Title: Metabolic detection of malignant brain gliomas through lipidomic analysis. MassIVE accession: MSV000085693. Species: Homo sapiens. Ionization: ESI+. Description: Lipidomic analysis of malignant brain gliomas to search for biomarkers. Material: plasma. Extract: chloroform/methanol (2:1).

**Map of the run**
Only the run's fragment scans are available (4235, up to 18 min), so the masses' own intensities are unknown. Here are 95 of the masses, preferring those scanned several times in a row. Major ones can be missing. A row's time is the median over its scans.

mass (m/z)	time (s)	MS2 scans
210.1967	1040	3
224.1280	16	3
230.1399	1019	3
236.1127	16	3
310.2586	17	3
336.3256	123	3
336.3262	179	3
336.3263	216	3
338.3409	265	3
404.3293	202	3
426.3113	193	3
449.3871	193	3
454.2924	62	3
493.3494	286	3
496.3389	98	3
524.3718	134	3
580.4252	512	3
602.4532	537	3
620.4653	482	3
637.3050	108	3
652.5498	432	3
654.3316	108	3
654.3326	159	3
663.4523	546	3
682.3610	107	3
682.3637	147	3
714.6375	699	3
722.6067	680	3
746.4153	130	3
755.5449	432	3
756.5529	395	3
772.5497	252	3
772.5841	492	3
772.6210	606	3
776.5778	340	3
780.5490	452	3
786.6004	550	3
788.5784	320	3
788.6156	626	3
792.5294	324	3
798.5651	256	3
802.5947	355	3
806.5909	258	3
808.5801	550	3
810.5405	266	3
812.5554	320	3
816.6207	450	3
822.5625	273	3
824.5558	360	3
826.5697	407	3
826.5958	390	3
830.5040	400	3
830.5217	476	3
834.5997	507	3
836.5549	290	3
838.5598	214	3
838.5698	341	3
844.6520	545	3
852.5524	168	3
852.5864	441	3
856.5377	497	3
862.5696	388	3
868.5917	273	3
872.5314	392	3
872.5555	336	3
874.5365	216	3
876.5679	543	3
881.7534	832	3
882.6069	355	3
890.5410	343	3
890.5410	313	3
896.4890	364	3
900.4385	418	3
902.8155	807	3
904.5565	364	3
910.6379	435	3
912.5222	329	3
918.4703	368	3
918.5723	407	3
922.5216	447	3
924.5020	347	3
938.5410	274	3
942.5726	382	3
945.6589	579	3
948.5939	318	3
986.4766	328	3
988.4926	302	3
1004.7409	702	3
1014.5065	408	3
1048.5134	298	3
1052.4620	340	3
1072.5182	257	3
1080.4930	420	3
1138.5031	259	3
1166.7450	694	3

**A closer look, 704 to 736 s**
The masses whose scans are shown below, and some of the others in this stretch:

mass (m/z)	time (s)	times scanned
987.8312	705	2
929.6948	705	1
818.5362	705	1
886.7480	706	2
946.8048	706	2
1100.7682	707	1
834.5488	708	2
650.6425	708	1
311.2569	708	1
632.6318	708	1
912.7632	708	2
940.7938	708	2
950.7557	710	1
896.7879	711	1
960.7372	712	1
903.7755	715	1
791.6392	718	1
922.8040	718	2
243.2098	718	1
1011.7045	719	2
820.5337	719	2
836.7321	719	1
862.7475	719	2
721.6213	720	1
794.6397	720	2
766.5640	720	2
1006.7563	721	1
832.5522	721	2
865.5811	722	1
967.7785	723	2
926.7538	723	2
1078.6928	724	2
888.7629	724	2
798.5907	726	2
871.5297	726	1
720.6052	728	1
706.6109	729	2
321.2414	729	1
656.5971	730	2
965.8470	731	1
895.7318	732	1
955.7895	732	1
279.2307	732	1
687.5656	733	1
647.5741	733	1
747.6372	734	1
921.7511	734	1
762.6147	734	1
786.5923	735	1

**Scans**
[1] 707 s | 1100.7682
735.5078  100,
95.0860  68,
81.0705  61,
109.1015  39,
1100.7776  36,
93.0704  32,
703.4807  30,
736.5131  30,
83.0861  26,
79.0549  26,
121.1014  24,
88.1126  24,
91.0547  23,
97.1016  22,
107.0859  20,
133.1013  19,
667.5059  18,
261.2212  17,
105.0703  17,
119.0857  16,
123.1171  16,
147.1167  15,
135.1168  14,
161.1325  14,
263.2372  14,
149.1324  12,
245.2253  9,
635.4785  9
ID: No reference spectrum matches. No formula scored well. Small ions: 161.1325 C12H17+, 149.1324 C11H17+, 147.1167 C11H15+, 135.1168 C10H15+, 133.1013 C10H13+, 123.1171 C9H15+, 121.1014 C9H13+, 119.0857 C9H11+, 109.1015 C8H13+, 107.0859 C8H11+, 105.0703 C8H9+, 97.1016 C7H13+, 95.0860 C7H11+, 93.0704 C7H9+, 91.0547 C7H7+, 88.1126 C5H14N+, 83.0861 C6H11+, 81.0705 C6H9+, 79.0549 C6H7+. Possible markers: 91.0547 (benzyl or tropylium).

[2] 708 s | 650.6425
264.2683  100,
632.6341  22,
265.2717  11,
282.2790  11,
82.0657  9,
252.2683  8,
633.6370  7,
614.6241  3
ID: Cer 18:1;O2/24:0, C42H83NO3, [M+H]+; ceramide by its class-specific fragments.
Annotated peaks:
- 82.0657 = C5H8N+
- 252.2683 = C17H34N+
- 264.2683 = C18H34N+
- 282.2790 = C18H36NO+
- 632.6341 = C42H82NO2+ (H2O lost)

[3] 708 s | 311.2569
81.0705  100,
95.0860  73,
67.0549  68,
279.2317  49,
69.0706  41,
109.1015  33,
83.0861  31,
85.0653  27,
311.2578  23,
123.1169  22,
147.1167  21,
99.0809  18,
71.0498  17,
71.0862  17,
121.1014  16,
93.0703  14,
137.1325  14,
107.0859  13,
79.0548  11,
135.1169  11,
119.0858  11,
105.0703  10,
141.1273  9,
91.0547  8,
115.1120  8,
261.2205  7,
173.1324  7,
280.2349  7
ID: The ion is C19H35O3+. (p = 1.00). Class: Fatty Acyls.
Annotated peaks:
- 67.0549 = C5H7+
- 69.0706 = C5H9+
- 71.0498 = C4H7O+
- 71.0862 = C5H11+
- 79.0548 = C6H7+
- 81.0705 = C6H9+
- 83.0861 = C6H11+
- 85.0653 = C5H9O+
- 91.0547 = C7H7+
- 93.0703 = C7H9+
- 95.0860 = C7H11+
- 99.0809 = C6H11O+
- 105.0703 = C8H9+
- 107.0859 = C8H11+
- 109.1015 = C8H13+
- 115.1120 = C7H15O+ (C12H20O2 lost)
- 119.0858 = C9H11+
- 121.1014 = C9H13+ (C10H22O3 lost)
- 123.1169 = C9H15+ (C10H20O3 lost)
- 135.1169 = C10H15+ (C9H20O3 lost)
- 137.1325 = C10H17+ (C9H18O3 lost)
- 141.1273 = C9H17O+ (C10H18O2 lost)
- 147.1167 = C11H15+
- 261.2205 = C18H29O+
- 279.2317 = C18H31O2+ (CH4O lost)
- 311.2578 = C19H35O3+ precursor

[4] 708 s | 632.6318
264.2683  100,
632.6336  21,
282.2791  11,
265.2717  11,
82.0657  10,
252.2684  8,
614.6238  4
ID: Comes out with scan 2, and the two masses fit one molecule, C42H83NO3, as [M+H]+ there and [M+H-H2O]+ here. So this ion is probably C42H82NO2+.
Annotated peaks:
- 82.0657 = C5H8N+
- 252.2684 = C17H34N+
- 264.2683 = C18H34N+
- 282.2791 = C18H36NO+
- 614.6238 = C42H80NO+ (H2O lost)
- 632.6336 = C42H82NO2+ precursor

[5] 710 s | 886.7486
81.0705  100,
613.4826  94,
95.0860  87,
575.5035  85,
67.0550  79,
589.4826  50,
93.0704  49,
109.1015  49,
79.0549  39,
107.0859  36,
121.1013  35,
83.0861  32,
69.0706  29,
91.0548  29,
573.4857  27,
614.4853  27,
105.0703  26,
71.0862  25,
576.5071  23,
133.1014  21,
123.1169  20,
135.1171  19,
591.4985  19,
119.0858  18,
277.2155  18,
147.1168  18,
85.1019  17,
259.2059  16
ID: Ion formula probably C55H100NO7+.
Annotated peaks:
- 67.0550 = C5H7+
- 69.0706 = C5H9+
- 71.0862 = C5H11+
- 79.0549 = C6H7+
- 81.0705 = C6H9+
- 83.0861 = C6H11+
- 85.1019 = C6H13+
- 91.0548 = C7H7+
- 93.0704 = C7H9+
- 95.0860 = C7H11+
- 105.0703 = C8H9+
- 107.0859 = C8H11+
- 109.1015 = C8H13+
- 119.0858 = C9H11+
- 121.1013 = C9H13+
- 123.1169 = C9H15+
- 133.1014 = C10H13+
- 135.1171 = C10H15+
- 147.1168 = C11H15+
- 259.2059 = C18H27O+
- 277.2155 = C18H29O2+
- 573.4857 = C37H65O4+
- 575.5035 = C37H67O4+
- 589.4826 = C37H65O5+
- 591.4985 = C37H67O5+
- 613.4826 = C39H65O5+

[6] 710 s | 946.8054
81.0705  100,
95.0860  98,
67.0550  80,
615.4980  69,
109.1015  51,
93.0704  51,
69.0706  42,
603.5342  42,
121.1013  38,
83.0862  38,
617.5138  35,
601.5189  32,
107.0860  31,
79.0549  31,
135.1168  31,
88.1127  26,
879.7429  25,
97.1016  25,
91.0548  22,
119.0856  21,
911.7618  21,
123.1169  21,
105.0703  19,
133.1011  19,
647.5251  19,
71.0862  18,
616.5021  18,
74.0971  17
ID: Ion formula probably C58H108NO8+. (p = 0.69).
Annotated peaks:
- 67.0550 = C5H7+
- 69.0706 = C5H9+
- 71.0862 = C5H11+
- 79.0549 = C6H7+
- 81.0705 = C6H9+
- 83.0862 = C6H11+
- 91.0548 = C7H7+
- 93.0704 = C7H9+
- 95.0860 = C7H11+
- 97.1016 = C7H13+
- 105.0703 = C8H9+
- 107.0860 = C8H11+
- 109.1015 = C8H13+
- 119.0856 = C9H11+
- 121.1013 = C9H13+
- 123.1169 = C9H15+
- 133.1011 = C10H13+
- 135.1168 = C10H15+
- 601.5189 = C39H69O4+
- 603.5342 = C39H71O4+
- 615.4980 = C39H67O5+
- 617.5138 = C39H69O5+
- 647.5251 = C40H71O6+
- 879.7429 = C57H99O6+

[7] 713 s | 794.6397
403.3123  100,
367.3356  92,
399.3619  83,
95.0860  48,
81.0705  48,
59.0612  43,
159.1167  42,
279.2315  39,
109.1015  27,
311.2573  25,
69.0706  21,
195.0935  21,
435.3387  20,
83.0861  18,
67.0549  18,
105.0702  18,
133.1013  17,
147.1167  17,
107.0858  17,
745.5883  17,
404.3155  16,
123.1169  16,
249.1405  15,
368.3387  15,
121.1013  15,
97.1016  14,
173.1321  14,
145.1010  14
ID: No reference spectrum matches. No formula scored well. Small ions: 159.1167 C12H15+, 147.1167 C11H15+, 145.1010 C11H13+, 133.1013 C10H13+, 123.1169 C9H15+, 121.1013 C9H13+, 109.1015 C8H13+, 107.0858 C8H11+, 105.0702 C8H9+, 97.1016 C7H13+, 95.0860 C7H11+, 83.0861 C6H11+, 81.0705 C6H9+, 69.0706 C5H9+, 67.0549 C5H7+, 59.0612 C2H7N2+.

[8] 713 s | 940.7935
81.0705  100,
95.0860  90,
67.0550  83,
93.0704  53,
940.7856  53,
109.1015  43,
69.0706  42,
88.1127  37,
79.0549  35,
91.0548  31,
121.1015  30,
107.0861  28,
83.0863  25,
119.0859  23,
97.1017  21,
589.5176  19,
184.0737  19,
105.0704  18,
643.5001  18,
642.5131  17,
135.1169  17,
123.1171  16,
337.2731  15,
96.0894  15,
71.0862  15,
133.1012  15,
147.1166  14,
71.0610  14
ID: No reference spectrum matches. No formula scored well. Small ions: 147.1166 C11H15+, 135.1169 C10H15+, 133.1012 C10H13+, 123.1171 C9H15+, 121.1015 C9H13+, 119.0859 C9H11+, 109.1015 C8H13+, 107.0861 C8H11+, 105.0704 C8H9+, 97.1017 C7H13+, 95.0860 C7H11+, 93.0704 C7H9+, 91.0548 C7H7+, 88.1127 C5H14N+, 83.0863 C6H11+, 81.0705 C6H9+, 79.0549 C6H7+, 71.0862 C5H11+, 71.0610 C3H7N2+, 69.0706 C5H9+, 67.0550 C5H7+. Possible markers: 91.0548 (benzyl or tropylium).

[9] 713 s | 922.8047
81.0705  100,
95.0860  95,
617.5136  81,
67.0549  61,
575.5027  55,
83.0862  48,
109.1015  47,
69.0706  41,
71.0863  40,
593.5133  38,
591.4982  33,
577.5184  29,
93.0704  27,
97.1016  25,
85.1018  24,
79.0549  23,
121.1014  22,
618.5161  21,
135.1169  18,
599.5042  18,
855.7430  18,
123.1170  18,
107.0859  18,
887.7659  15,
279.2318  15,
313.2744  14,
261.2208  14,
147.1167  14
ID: Ion C56H108NO8+, likely [M+NH4]+ of C56H104O8; structure open. (p = 0.73).
Annotated peaks:
- 67.0549 = C5H7+
- 69.0706 = C5H9+
- 71.0863 = C5H11+
- 79.0549 = C6H7+
- 81.0705 = C6H9+
- 83.0862 = C6H11+
- 85.1018 = C6H13+
- 93.0704 = C7H9+
- 95.0860 = C7H11+
- 97.1016 = C7H13+
- 107.0859 = C8H11+
- 109.1015 = C8H13+
- 121.1014 = C9H13+
- 123.1170 = C9H15+
- 135.1169 = C10H15+
- 147.1167 = C11H15+
- 261.2208 = C18H29O+
- 279.2318 = C18H31O2+
- 313.2744 = C19H37O3+
- 575.5027 = C37H67O4+
- 577.5184 = C37H69O4+
- 591.4982 = C37H67O5+
- 593.5133 = C37H69O5+
- 855.7430 = C55H99O6+

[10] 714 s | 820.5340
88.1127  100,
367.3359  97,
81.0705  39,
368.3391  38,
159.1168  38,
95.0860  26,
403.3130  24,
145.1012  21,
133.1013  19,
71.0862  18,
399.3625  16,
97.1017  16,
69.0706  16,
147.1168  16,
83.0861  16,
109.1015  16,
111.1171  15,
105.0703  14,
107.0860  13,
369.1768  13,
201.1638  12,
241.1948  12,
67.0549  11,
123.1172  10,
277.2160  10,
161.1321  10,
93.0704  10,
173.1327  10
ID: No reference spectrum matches. No formula scored well. Small ions: 173.1327 C13H17+, 159.1168 C12H15+, 147.1168 C11H15+, 145.1012 C11H13+, 133.1013 C10H13+, 123.1172 C9H15+, 111.1171 C8H15+, 109.1015 C8H13+, 107.0860 C8H11+, 105.0703 C8H9+, 97.1017 C7H13+, 95.0860 C7H11+, 93.0704 C7H9+, 88.1127 C5H14N+, 83.0861 C6H11+, 81.0705 C6H9+, 71.0862 C5H11+, 69.0706 C5H9+, 67.0549 C5H7+.

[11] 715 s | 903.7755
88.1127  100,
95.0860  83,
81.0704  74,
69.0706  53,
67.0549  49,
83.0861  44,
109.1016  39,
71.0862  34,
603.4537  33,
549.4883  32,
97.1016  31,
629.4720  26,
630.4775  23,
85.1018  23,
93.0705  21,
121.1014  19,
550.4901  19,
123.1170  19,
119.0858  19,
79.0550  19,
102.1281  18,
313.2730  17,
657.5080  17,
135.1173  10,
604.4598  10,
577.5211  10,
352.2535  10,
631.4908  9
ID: The ion is C55H103N2O7+. This ion alone may not settle the call. (p = 0.93).
Annotated peaks:
- 67.0549 = C5H7+
- 69.0706 = C5H9+
- 71.0862 = C5H11+
- 79.0550 = C6H7+
- 81.0704 = C6H9+
- 83.0861 = C6H11+
- 85.1018 = C6H13+
- 88.1127 = C5H14N+
- 93.0705 = C7H9+
- 95.0860 = C7H11+
- 97.1016 = C7H13+
- 102.1281 = C6H16N+
- 109.1016 = C8H13+
- 119.0858 = C9H11+
- 121.1014 = C9H13+
- 123.1170 = C9H15+
- 135.1173 = C10H15+
- 313.2730 = C19H37O3+
- 577.5211 = C37H69O4+
- 603.4537 = C36H61NO6+•
- 631.4908 = C39H67O6+

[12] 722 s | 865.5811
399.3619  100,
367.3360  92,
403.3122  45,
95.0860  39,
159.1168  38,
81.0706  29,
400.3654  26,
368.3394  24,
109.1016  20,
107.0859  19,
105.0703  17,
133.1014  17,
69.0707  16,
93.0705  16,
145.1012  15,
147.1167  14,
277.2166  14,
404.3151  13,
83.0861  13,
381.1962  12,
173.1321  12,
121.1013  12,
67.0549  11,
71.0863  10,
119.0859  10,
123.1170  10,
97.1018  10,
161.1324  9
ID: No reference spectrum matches. No formula scored well. Small ions: 161.1324 C12H17+, 159.1168 C12H15+, 147.1167 C11H15+, 145.1012 C11H13+, 133.1014 C10H13+, 123.1170 C9H15+, 121.1013 C9H13+, 119.0859 C9H11+, 109.1016 C8H13+, 107.0859 C8H11+, 105.0703 C8H9+, 97.1018 C7H13+, 95.0860 C7H11+, 93.0705 C7H9+, 83.0861 C6H11+, 81.0706 C6H9+, 71.0863 C5H11+, 69.0707 C5H9+, 67.0549 C5H7+.

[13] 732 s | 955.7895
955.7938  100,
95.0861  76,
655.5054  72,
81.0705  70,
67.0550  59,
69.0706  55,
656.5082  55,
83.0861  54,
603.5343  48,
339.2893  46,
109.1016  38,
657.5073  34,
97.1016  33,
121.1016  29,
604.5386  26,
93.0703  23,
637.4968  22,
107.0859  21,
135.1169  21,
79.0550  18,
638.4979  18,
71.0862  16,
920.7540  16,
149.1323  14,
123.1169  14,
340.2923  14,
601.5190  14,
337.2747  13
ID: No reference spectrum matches. No formula scored well. Mass differences fit H2O + NH3 to 920.7540. Small ions: 149.1323 C11H17+, 135.1169 C10H15+, 123.1169 C9H15+, 121.1016 C9H13+, 109.1016 C8H13+, 107.0859 C8H11+, 97.1016 C7H13+, 95.0861 C7H11+, 93.0703 C7H9+, 83.0861 C6H11+, 81.0705 C6H9+, 79.0550 C6H7+, 71.0862 C5H11+, 69.0706 C5H9+, 67.0550 C5H7+.

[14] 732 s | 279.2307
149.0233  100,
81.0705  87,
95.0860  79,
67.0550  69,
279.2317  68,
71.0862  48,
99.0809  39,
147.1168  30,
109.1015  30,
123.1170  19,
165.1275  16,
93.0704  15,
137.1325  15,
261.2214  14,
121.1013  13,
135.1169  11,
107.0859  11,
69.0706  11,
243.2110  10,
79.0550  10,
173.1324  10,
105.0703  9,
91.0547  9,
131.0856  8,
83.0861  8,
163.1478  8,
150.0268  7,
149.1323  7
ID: The ion is C18H31O2+. (p = 1.00). Class: Fatty Acyls.
Annotated peaks:
- 67.0550 = C5H7+
- 69.0706 = C5H9+
- 71.0862 = C5H11+
- 79.0550 = C6H7+
- 81.0705 = C6H9+ (C12H22O2 lost)
- 83.0861 = C6H11+ (C12H20O2 lost)
- 91.0547 = C7H7+ (C11H24O2 lost)
- 93.0704 = C7H9+ (C11H22O2 lost)
- 95.0860 = C7H11+ (C11H20O2 lost)
- 99.0809 = C6H11O+ (C12H20O lost)
- 105.0703 = C8H9+ (C10H22O2 lost)
- 107.0859 = C8H11+ (C10H20O2 lost)
- 109.1015 = C8H13+ (C10H18O2 lost)
- 121.1013 = C9H13+ (C9H18O2 lost)
- 123.1170 = C9H15+ (C9H16O2 lost)
- 131.0856 = C10H11+
- 135.1169 = C10H15+ (C8H16O2 lost)
- 137.1325 = C10H17+ (C8H14O2 lost)
- 147.1168 = C11H15+ (C7H16O2 lost)
- 149.1323 = C11H17+ (C7H14O2 lost)
- 163.1478 = C12H19+ (C6H12O2 lost)
- 165.1275 = C11H17O+ (C7H14O lost)
- 243.2110 = C18H27+ (2 H2O lost)
- 261.2214 = C18H29O+ (H2O lost)
- 279.2317 = C18H31O2+ precursor

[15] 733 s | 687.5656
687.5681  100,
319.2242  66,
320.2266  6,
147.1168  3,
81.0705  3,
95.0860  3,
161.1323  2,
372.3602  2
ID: Ion C45H76NaO3+, likely [M+Na]+ of C45H76O3; structure open. (p = 0.81). Class: Steroids and steroid derivatives.
Annotated peaks:
- 81.0705 = C6H9+
- 95.0860 = C7H11+
- 147.1168 = C11H15+
- 319.2242 = C18H32NaO3+
- 687.5681 = C45H76NaO3+ precursor

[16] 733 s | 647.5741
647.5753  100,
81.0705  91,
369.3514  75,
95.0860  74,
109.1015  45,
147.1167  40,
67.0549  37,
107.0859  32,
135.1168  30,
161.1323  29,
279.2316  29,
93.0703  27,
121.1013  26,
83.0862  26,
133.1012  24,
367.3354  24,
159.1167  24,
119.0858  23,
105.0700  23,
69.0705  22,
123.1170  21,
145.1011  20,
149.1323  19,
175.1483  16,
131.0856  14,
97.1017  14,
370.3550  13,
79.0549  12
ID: A weak lead: CE 18:3, C45H74O2, [M+H]+. (p = 0.58).
Annotated peaks:
- 67.0549 = C5H7+
- 69.0705 = C5H9+
- 79.0549 = C6H7+
- 81.0705 = C6H9+
- 83.0862 = C6H11+
- 93.0703 = C7H9+
- 95.0860 = C7H11+
- 97.1017 = C7H13+
- 105.0700 = C8H9+
- 107.0859 = C8H11+
- 109.1015 = C8H13+
- 119.0858 = C9H11+
- 121.1013 = C9H13+
- 123.1170 = C9H15+
- 131.0856 = C10H11+
- 133.1012 = C10H13+
- 135.1168 = C10H15+
- 145.1011 = C11H13+
- 147.1167 = C11H15+
- 149.1323 = C11H17+
- 159.1167 = C12H15+
- 161.1323 = C12H17+
- 175.1483 = C13H19+
- 279.2316 = C18H31O2+
- 367.3354 = C27H43+
- 369.3514 = C27H45+
- 647.5753 = C45H75O2+ precursor

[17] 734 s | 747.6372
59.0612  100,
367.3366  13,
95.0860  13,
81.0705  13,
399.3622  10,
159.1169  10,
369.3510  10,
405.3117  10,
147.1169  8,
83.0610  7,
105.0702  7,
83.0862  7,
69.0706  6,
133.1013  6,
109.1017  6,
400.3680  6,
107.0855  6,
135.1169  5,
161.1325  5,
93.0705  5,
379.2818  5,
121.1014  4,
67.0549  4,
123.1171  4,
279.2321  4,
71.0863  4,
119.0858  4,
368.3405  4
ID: Ion formula probably C49H83N2O3+. This ion alone may not settle the call. (p = 0.86).
Annotated peaks:
- 59.0612 = C2H7N2+
- 67.0549 = C5H7+
- 69.0706 = C5H9+
- 71.0863 = C5H11+
- 81.0705 = C6H9+
- 83.0610 = C4H7N2+
- 83.0862 = C6H11+
- 93.0705 = C7H9+
- 95.0860 = C7H11+
- 105.0702 = C8H9+
- 107.0855 = C8H11+
- 109.1017 = C8H13+
- 121.1014 = C9H13+
- 123.1171 = C9H15+
- 133.1013 = C10H13+
- 135.1169 = C10H15+
- 147.1169 = C11H15+
- 159.1169 = C12H15+
- 161.1325 = C12H17+
- 279.2321 = C18H31O2+
- 367.3366 = C27H43+
- 405.3117 = C24H41N2O3+

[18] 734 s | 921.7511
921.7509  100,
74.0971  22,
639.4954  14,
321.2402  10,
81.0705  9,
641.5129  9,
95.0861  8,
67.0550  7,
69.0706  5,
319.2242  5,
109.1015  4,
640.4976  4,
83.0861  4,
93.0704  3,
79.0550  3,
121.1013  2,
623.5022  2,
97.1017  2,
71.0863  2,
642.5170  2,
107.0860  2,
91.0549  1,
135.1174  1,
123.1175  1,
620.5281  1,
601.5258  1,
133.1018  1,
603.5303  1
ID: The ion is C57H102NaO7+. (p = 0.92). Class: Glycerolipids.
Annotated peaks:
- 67.0550 = C5H7+
- 69.0706 = C5H9+
- 71.0863 = C5H11+
- 79.0550 = C6H7+
- 81.0705 = C6H9+
- 83.0861 = C6H11+
- 91.0549 = C7H7+
- 93.0704 = C7H9+
- 95.0861 = C7H11+
- 97.1017 = C7H13+
- 107.0860 = C8H11+
- 109.1015 = C8H13+
- 121.1013 = C9H13+
- 123.1175 = C9H15+
- 133.1018 = C10H13+
- 135.1174 = C10H15+
- 319.2242 = C18H32NaO3+
- 321.2402 = C18H34NaO3+
- 603.5303 = C37H72NaO4+
- 639.4954 = C39H68NaO5+
- 921.7509 = C57H102NaO7+ precursor

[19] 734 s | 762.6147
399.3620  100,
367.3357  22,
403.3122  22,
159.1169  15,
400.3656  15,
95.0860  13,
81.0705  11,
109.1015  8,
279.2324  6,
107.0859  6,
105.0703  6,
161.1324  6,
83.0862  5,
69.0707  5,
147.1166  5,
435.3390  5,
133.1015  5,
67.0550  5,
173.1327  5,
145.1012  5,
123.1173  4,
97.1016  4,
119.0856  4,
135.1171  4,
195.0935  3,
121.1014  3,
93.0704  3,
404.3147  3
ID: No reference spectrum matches. No formula scored well. Small ions: 161.1324 C12H17+, 159.1169 C12H15+, 147.1166 C11H15+, 109.1015 C8H13+, 107.0859 C8H11+, 105.0703 C8H9+, 95.0860 C7H11+, 83.0862 C6H11+, 81.0705 C6H9+, 69.0707 C5H9+.

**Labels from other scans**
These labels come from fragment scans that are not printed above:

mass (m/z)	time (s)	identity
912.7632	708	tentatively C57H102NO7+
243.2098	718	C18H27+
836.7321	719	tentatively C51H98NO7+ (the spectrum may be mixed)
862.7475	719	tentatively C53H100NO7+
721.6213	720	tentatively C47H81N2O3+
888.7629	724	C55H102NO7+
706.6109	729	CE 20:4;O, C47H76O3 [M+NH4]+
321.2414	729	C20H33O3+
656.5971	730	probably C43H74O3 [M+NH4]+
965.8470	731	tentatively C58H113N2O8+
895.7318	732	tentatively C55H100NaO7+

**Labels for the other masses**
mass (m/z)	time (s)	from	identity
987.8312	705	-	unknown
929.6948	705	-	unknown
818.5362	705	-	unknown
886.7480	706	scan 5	tentatively C55H100NO7+
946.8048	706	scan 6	tentatively C58H108NO8+
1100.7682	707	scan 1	unknown
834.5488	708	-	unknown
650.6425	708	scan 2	Cer 18:1;O2/24:0, C42H83NO3 [M+H]+
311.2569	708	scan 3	C19H35O3+
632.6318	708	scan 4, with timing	probably [M+H-H2O]+ of the molecule that gives 650.6425 (Cer 18:1;O2/24:0)
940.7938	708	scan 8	unknown
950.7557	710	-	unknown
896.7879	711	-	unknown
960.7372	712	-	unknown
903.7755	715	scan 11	probably C55H103N2O7+
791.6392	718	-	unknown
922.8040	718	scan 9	probably C56H104O8 [M+NH4]+
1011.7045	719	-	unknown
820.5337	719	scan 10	unknown
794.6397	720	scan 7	unknown
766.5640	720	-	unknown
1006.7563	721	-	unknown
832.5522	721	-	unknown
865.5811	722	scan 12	unknown
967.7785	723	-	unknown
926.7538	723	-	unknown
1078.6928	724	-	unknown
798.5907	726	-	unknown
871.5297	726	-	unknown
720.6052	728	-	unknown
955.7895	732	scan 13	unknown
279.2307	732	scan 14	C18H31O2+
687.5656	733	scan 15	probably C45H76O3 [M+Na]+
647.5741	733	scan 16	tentatively CE 18:3, C45H74O2 [M+H]+
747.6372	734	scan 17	tentatively C49H83N2O3+
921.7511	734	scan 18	C57H102NaO7+
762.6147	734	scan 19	unknown
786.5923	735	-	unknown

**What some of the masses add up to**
- At 708 s, 2 masses probably come from one molecule, Cer 18:1;O2/24:0 (C42H83NO3): 650.6425 [M+H]+ and 632.6318 [M+H-H2O]+.